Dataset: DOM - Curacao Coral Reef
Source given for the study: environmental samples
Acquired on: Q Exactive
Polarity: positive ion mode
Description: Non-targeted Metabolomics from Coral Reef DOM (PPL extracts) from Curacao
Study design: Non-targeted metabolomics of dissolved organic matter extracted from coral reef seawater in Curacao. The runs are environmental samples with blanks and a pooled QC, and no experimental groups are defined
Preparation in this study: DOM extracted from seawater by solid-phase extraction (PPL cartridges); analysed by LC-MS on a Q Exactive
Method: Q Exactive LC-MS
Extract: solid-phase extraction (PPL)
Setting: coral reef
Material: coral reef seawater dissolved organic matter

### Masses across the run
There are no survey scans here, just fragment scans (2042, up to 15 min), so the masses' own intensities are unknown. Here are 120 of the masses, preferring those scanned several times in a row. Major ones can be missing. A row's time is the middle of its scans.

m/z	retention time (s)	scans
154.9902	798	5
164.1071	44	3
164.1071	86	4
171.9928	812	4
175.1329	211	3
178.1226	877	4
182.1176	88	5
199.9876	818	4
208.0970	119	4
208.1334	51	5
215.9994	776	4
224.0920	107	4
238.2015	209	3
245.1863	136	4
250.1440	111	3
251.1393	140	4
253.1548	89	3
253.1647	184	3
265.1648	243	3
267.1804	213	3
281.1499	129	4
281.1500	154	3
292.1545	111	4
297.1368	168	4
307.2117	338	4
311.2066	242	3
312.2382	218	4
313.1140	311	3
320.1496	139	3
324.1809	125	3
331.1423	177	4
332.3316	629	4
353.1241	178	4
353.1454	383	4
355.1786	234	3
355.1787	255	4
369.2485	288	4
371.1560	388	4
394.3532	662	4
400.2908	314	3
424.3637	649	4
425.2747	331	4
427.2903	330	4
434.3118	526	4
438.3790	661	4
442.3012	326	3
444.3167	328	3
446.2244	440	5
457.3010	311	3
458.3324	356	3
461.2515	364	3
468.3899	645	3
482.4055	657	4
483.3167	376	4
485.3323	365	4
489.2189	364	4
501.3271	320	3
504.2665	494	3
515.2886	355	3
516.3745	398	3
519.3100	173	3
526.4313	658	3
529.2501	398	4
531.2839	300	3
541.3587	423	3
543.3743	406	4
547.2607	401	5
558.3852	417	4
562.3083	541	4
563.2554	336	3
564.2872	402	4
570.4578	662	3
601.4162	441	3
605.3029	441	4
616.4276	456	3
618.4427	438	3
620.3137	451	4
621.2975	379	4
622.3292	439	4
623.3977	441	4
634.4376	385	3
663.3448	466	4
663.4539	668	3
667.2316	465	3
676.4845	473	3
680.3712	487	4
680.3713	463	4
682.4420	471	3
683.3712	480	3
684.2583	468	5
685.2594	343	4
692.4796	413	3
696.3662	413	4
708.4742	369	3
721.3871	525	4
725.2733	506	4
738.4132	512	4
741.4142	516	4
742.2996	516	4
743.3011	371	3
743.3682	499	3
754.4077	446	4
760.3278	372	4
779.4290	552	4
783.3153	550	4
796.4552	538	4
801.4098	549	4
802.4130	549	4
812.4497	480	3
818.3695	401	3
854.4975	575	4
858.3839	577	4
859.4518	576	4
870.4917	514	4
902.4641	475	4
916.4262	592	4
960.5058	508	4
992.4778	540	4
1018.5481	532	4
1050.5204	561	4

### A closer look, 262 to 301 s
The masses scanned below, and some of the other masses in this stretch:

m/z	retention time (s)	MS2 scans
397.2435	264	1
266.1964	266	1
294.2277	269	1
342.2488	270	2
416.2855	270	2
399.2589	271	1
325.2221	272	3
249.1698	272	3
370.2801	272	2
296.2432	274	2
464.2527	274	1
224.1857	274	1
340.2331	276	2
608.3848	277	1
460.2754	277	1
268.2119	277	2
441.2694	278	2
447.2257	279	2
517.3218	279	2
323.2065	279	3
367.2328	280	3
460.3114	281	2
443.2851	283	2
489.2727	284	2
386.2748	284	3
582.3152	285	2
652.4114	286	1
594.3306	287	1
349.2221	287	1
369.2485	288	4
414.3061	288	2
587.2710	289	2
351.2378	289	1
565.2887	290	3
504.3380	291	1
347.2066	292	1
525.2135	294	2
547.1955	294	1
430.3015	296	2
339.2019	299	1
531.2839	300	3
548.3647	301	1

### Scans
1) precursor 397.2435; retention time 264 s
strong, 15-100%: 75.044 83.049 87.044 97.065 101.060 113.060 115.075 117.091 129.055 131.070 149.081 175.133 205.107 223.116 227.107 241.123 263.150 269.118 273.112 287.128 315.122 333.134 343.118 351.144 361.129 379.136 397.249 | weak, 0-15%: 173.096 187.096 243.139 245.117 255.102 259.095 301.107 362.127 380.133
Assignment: C18H37O9+; most likely C18H36O9 as [M+H]+. No structure assigned.
Annotated peaks:
  205.107 C9H17O5+
  187.096 C9H15O4+
  175.133 C9H19O3+
  173.096 C12H13O+
  149.081 C6H13O4+
  131.070 C6H11O3+
  129.055 C6H9O3+
  117.091 C6H13O2+
  115.075 C6H11O2+
  113.060 C6H9O2+
  101.060 C5H9O2+
  97.065 C6H9O+
  87.044 C4H7O2+
  83.049 C5H7O+
  75.044 C3H7O2+

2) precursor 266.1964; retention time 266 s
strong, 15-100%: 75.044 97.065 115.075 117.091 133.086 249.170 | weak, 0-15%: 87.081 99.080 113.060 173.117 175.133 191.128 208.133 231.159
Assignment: C12H28NO5+; most likely C12H24O5 as [M+NH4]+. No structure assigned.
Annotated peaks:
  249.170 C12H25O5+ loss of NH3
  231.159 C12H23O4+ loss of H2O + NH3
  191.128 C9H19O4+ loss of C3H9NO
  173.117 C9H17O3+
  133.086 C6H13O3+
  117.091 C6H13O2+
  115.075 C6H11O2+
  99.080 C6H11O+
  97.065 C6H9O+
  75.044 C3H7O2+

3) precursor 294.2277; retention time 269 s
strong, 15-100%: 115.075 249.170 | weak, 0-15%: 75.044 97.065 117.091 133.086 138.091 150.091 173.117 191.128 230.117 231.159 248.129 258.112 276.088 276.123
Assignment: C14H32NO5+; most likely C14H28O5 as [M+NH4]+. No structure assigned.
Annotated peaks:
  249.170 C12H25O5+ loss of C2H7N
  231.159 C12H23O4+
  191.128 C9H19O4+
  150.091 C9H12NO+
  133.086 C6H13O3+
  117.091 C6H13O2+
  115.075 C6H11O2+
  97.065 C6H9O+
  75.044 C3H7O2+

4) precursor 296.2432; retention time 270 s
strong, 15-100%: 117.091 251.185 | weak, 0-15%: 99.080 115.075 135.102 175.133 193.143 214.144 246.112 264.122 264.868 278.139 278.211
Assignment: Tentatively CCOCC(C)OCC(C)OCC(C)OCC(C)O (C14H30O5, [M+NH4]+).
Annotated peaks:
  251.185 C12H27O5+ loss of C2H7N
  135.102 C6H15O3+
  117.091 C6H13O2+
  115.075 C6H11O2+
Structure candidates for C14H30O5 [M+NH4]+, most likely first:
  CCOCC(C)OCC(C)OCC(C)OCC(C)O 0.62
  2-[2-[2-(2-ethoxypropoxy)propoxy]propoxy]propan-1-ol, CCOC(C)COC(C)COC(C)COC(C)CO 0.06
  other 0.32

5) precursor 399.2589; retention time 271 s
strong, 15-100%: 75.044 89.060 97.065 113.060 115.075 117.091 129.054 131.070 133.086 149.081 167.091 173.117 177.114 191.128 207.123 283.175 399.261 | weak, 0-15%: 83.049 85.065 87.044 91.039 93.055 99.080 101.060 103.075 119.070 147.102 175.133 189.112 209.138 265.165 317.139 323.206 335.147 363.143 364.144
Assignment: C18H39O9+; most likely C18H38O9 as [M+H]+. No structure assigned.
Annotated peaks:
  399.261 C18H39O9+ precursor
  283.175 C12H27O7+
  265.165 C12H25O6+
  209.138 C9H21O5+
  207.123 C9H19O5+
  191.128 C9H19O4+
  189.112 C9H17O4+
  175.133 C9H19O3+
  173.117 C9H17O3+
  167.091 C6H15O5+
  149.081 C6H13O4+
  147.102 C7H15O3+
  133.086 C6H13O3+
  131.070 C6H11O3+
  129.054 C6H9O3+
  119.070 C5H11O3+
  117.091 C6H13O2+
  115.075 C6H11O2+
  113.060 C6H9O2+
  103.075 C5H11O2+
  101.060 C5H9O2+
  99.080 C6H11O+
  97.065 C6H9O+
  93.055 C3H9O3+
  89.060 C4H9O2+
  87.044 C4H7O2+
  85.065 C5H9O+
  83.049 C5H7O+
  75.044 C3H7O2+

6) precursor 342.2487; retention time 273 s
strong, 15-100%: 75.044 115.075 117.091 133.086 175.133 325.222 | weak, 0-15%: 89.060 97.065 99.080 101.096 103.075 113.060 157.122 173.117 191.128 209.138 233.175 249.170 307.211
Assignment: C15H36NO7+; most likely C15H32O7 as [M+NH4]+. No structure assigned.
Annotated peaks:
  325.222 C15H33O7+ loss of NH3
  249.170 C12H25O5+
  233.175 C12H25O4+
  209.138 C9H21O5+
  175.133 C9H19O3+
  173.117 C9H17O3+
  133.086 C6H13O3+
  117.091 C6H13O2+
  115.075 C6H11O2+
  113.060 C6H9O2+
  101.096 C6H13O+
  99.080 C6H11O+
  97.065 C6H9O+
  89.060 C4H9O2+
  75.044 C3H7O2+

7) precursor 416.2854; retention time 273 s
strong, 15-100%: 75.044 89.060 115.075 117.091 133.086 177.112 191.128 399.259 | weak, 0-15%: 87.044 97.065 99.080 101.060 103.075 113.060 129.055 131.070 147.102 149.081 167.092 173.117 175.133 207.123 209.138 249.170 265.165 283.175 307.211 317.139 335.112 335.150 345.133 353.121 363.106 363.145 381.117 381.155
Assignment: Appears at about the same time as scan 5, and the two masses fit one molecule, C18H38O9, as [M+H]+ there and [M+NH4]+ here. The ion is then C18H42NO9+.
Annotated peaks:
  399.259 C18H39O9+ loss of NH3
  283.175 C12H27O7+
  207.123 C9H19O5+
  191.128 C9H19O4+
  177.112 C8H17O4+
  175.133 C9H19O3+
  173.117 C9H17O3+
  167.092 C6H15O5+
  149.081 C6H13O4+
  147.102 C7H15O3+
  133.086 C6H13O3+
  131.070 C6H11O3+
  129.055 C6H9O3+
  117.091 C6H13O2+
  115.075 C6H11O2+
  113.060 C6H9O2+
  103.075 C5H11O2+
  99.080 C6H11O+
  97.065 C6H9O+
  89.060 C4H9O2+
  87.044 C4H7O2+
  75.044 C3H7O2+

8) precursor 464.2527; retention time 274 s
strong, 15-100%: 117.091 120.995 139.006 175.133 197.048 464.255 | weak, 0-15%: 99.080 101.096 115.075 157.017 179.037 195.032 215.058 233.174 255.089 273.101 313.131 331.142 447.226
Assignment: C18H42NO10S+; most likely C18H38O10S as [M+NH4]+. No structure assigned.
Annotated peaks:
  464.255 C18H42NO10S+ precursor
  331.142 C12H27O8S+
  255.089 C9H19O6S+
  215.058 C6H15O6S+
  197.048 C6H13O5S+
  179.037 C6H11O4S+
  175.133 C9H19O3+
  157.017 C3H9O5S+
  139.006 C3H7O4S+
  120.995 C3H5O3S+
  117.091 C6H13O2+
  115.075 C6H11O2+

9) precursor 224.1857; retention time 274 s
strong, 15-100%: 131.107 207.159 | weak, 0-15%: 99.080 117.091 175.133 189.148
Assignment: C10H26NO4+; most likely C10H22O4 as [M+NH4]+. No structure assigned. Likely class: Organooxygen compounds.
Annotated peaks:
  207.159 C10H23O4+ loss of NH3
  131.107 C7H15O2+
  117.091 C6H13O2+
Structure candidates for C10H22O4 [M+NH4]+, most likely first:
  COCC(C)OCC(C)OCC(C)O 0.08
  3-[3-(3-methoxypropoxy)propoxy]propan-1-ol, COCCCOCCCOCCCO 0.07
  1-[1-(2-methoxypropoxy)propan-2-yloxy]propan-2-ol, COC(C)COCC(C)OCC(C)O 0.07
  1-[2-(2-methoxypropoxy)propoxy]propan-2-ol, COC(C)COC(C)COCC(C)O 0.03
  other 0.75

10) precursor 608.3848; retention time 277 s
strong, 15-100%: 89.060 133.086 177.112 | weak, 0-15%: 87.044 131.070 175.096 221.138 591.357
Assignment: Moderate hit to HO-PEG13-OH, OCCOCCOCCOCCOCCOCCOCCOCCOCCOCCOCCOCCOCCO; C26H54O14 as [M+NH4]+. The formula is firmer than the structure.
Annotated peaks:
  221.138 C10H21O5+
  177.112 C8H17O4+
  133.086 C6H13O3+
  89.060 C4H9O2+
  87.044 C4H7O2+

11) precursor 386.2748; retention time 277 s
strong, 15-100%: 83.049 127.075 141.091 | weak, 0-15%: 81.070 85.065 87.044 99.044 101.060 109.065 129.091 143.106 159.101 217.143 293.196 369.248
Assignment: C17H40NO8+; most likely C17H36O8 as [M+NH4]+. No structure assigned.
Annotated peaks:
  369.248 C17H37O8+ loss of NH3
  293.196 C14H29O6+
  159.101 C8H15O3+
  141.091 C8H13O2+
  129.091 C7H13O2+
  127.075 C7H11O2+
  101.060 C5H9O2+
  87.044 C4H7O2+
  85.065 C5H9O+
  83.049 C5H7O+
  81.070 C6H9+
Structure candidates for C17H36O8 [M+NH4]+, most likely first:
  pentaerythritol propoxylate (5/4 PO/OH), CC(O)COCC(COCC(C)O)(COCC(C)O)COCC(C)O 0.18
  OCCCOCC(COCCCO)(COCCCO)COCCCO 0.15
  other 0.67

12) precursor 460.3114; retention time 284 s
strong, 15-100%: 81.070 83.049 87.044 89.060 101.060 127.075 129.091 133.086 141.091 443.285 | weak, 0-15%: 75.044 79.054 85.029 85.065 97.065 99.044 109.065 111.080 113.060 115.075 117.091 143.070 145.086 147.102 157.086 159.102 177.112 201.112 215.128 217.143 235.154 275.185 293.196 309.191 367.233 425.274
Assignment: C20H46NO10+; most likely C20H42O10 as [M+NH4]+. No structure assigned.
Annotated peaks:
  443.285 C20H43O10+ loss of NH3
  425.274 C20H41O9+ loss of H2O + NH3
  367.233 C17H35O8+
  235.154 C11H23O5+
  217.143 C11H21O4+
  201.112 C10H17O4+
  177.112 C8H17O4+
  159.102 C8H15O3+
  157.086 C8H13O3+
  145.086 C7H13O3+
  141.091 C8H13O2+
  133.086 C6H13O3+
  129.091 C7H13O2+
  127.075 C7H11O2+
  115.075 C6H11O2+
  113.060 C6H9O2+
  111.080 C7H11O+
  109.065 C7H9O+
  101.060 C5H9O2+
  99.044 C5H7O2+
  89.060 C4H9O2+
  87.044 C4H7O2+
  85.065 C5H9O+
  83.049 C5H7O+
  81.070 C6H9+
  75.044 C3H7O2+
Structure candidates for C20H42O10 [M+NH4]+, most likely first:
  CC(O)COCC(COCCOCCOCCO)(COCC(C)O)COCC(C)O (in silico) 0.10
  1,2,3,4,5-pentakis(2-methoxyethoxy)pentane, COCCOCC(OCCOC)C(OCCOC)C(COCCOC)OCCOC 0.04
  other 0.86

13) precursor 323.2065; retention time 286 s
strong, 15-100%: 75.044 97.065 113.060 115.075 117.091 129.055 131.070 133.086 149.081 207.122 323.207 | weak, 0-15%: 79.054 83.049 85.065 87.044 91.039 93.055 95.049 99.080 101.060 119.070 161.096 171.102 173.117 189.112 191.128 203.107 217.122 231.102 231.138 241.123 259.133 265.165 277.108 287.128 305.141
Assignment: Ion formula probably C15H31O7+.
Annotated peaks:
  323.207 C15H31O7+ precursor
  265.165 C12H25O6+ loss of C3H6O
  207.122 C9H19O5+
  191.128 C9H19O4+
  189.112 C9H17O4+
  173.117 C9H17O3+
  149.081 C6H13O4+
  133.086 C6H13O3+
  131.070 C6H11O3+
  129.055 C6H9O3+
  119.070 C5H11O3+
  117.091 C6H13O2+
  115.075 C6H11O2+
  113.060 C6H9O2+
  101.060 C5H9O2+
  99.080 C6H11O+
  97.065 C6H9O+
  93.055 C3H9O3+
  87.044 C4H7O2+
  85.065 C5H9O+
  83.049 C5H7O+
  75.044 C3H7O2+

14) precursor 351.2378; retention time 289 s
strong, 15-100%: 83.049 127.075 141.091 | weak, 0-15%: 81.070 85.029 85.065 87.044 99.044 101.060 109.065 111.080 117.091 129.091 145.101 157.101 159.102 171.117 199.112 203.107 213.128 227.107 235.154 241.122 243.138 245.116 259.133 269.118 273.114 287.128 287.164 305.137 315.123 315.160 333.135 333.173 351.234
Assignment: C17H35O7+; most likely C17H34O7 as [M+H]+. No structure assigned.
Annotated peaks:
  351.234 C17H35O7+ precursor
  159.102 C8H15O3+
  141.091 C8H13O2+
  129.091 C7H13O2+
  127.075 C7H11O2+
  101.060 C5H9O2+
  99.044 C5H7O2+
  87.044 C4H7O2+
  85.065 C5H9O+
  83.049 C5H7O+
  81.070 C6H9+

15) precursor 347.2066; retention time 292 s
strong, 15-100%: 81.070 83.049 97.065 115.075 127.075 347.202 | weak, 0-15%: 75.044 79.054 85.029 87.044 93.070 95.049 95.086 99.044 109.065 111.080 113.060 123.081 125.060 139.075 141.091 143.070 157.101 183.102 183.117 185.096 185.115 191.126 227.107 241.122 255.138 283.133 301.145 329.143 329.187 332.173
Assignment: Candidate ion formulas, none certain: C17H31O7+ 0.79. If right, neutral C17H30O7, [M+H]+. Assuming C17H31O7+: assigned product ions: 143.070 C7H11O3+, 141.091 C8H13O2+, 127.075 C7H11O2+, 125.060 C7H9O2+, 115.075 C6H11O2+, 109.065 C7H9O+, 99.044 C5H7O2+, 97.065 C6H9O+, 95.086 C7H11+, 87.044 C4H7O2+, 85.029 C4H5O2+, 83.049 C5H7O+, 81.070 C6H9+, 79.054 C6H7+.

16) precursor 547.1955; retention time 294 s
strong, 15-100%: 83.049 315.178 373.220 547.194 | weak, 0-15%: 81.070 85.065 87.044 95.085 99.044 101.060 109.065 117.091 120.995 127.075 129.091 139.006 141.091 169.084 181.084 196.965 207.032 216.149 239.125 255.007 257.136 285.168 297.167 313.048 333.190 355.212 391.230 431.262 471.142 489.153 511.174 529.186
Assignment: Small ions: 127.075 C7H11O2+, 101.060 C5H9O2+, 87.044 C4H7O2+, 83.049 C5H7O+, 81.070 C6H9+.

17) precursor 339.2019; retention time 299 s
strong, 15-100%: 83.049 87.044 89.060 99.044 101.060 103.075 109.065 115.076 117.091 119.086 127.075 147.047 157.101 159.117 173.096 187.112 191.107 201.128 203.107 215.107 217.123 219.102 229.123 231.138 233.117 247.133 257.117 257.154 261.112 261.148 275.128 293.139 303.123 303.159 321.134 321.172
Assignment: Ion formula probably C15H31O8+. A better scan would help confirm this.

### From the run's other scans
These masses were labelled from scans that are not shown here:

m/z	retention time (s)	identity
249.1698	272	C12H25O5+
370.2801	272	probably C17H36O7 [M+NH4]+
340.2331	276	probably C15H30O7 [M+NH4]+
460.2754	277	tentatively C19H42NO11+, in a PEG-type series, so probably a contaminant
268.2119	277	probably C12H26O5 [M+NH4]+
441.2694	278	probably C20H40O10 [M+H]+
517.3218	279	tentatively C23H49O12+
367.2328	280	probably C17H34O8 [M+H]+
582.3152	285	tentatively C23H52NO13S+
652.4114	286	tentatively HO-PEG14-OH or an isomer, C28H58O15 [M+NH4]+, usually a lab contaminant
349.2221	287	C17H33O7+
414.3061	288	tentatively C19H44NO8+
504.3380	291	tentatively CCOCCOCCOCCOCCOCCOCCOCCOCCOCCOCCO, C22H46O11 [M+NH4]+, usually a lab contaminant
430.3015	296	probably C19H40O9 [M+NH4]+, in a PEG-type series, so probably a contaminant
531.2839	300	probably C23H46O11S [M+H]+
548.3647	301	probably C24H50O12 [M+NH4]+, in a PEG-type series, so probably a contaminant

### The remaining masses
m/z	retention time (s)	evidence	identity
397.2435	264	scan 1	probably C18H36O9 [M+H]+
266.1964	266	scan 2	probably C12H24O5 [M+NH4]+
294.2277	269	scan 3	probably C14H28O5 [M+NH4]+
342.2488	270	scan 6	probably C15H32O7 [M+NH4]+, in a PEG-type series, so probably a contaminant
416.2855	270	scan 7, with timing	probably [M+NH4]+ of the molecule that gives 399.2589 (C18H38O9)
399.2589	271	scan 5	probably C18H38O9 [M+H]+
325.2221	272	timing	probably [M+H]+ of the molecule that gives 342.2488 (C15H32O7), in a PEG-type series, so probably a contaminant
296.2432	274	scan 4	tentatively CCOCC(C)OCC(C)OCC(C)OCC(C)O, C14H30O5 [M+NH4]+, usually a lab contaminant
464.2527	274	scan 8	probably C18H38O10S [M+NH4]+
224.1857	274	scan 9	probably C10H22O4 [M+NH4]+
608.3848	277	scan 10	tentatively HO-PEG13-OH or an isomer, C26H54O14 [M+NH4]+, usually a lab contaminant
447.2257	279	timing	probably [M+H]+ of the molecule that gives 464.2527 (C18H38O10S)
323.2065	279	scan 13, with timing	probably [M+H]+ of the molecule that gives 340.2331 (C15H30O7)
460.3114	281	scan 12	probably C20H42O10 [M+NH4]+, in a PEG-type series, so probably a contaminant
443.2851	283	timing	probably [M+H]+ of the molecule that gives 460.3114 (C20H42O10), in a PEG-type series, so probably a contaminant
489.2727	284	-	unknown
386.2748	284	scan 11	probably C17H36O8 [M+NH4]+, in a PEG-type series, so probably a contaminant
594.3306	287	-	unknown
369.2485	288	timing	probably [M+H]+ of the molecule that gives 386.2748 (C17H36O8), in a PEG-type series, so probably a contaminant
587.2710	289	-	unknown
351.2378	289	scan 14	probably C17H34O7 [M+H]+
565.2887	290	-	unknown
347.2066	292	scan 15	unknown
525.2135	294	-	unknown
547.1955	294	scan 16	unknown
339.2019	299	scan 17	tentatively C15H31O8+

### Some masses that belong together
- At 270 s, 2 masses probably come from one molecule, C15H32O7, in a PEG-type series, so probably a contaminant: 342.2488 [M+NH4]+ and 325.2221 [M+H]+.
- At 271 s, 2 masses probably come from one molecule, C18H38O9: 399.2589 [M+H]+ and 416.2855 [M+NH4]+.
- At 274 s, 2 masses probably come from one molecule, C18H38O10S: 464.2527 [M+NH4]+ and 447.2257 [M+H]+.
- At 276 s, 2 masses probably come from one molecule, C15H30O7: 340.2331 [M+NH4]+ and 323.2065 [M+H]+.
- At 281 s, 2 masses probably come from one molecule, C20H42O10, in a PEG-type series, so probably a contaminant: 460.3114 [M+NH4]+ and 443.2851 [M+H]+.
- At 284 s, 2 masses probably come from one molecule, C17H36O8, in a PEG-type series, so probably a contaminant: 386.2748 [M+NH4]+ and 369.2485 [M+H]+.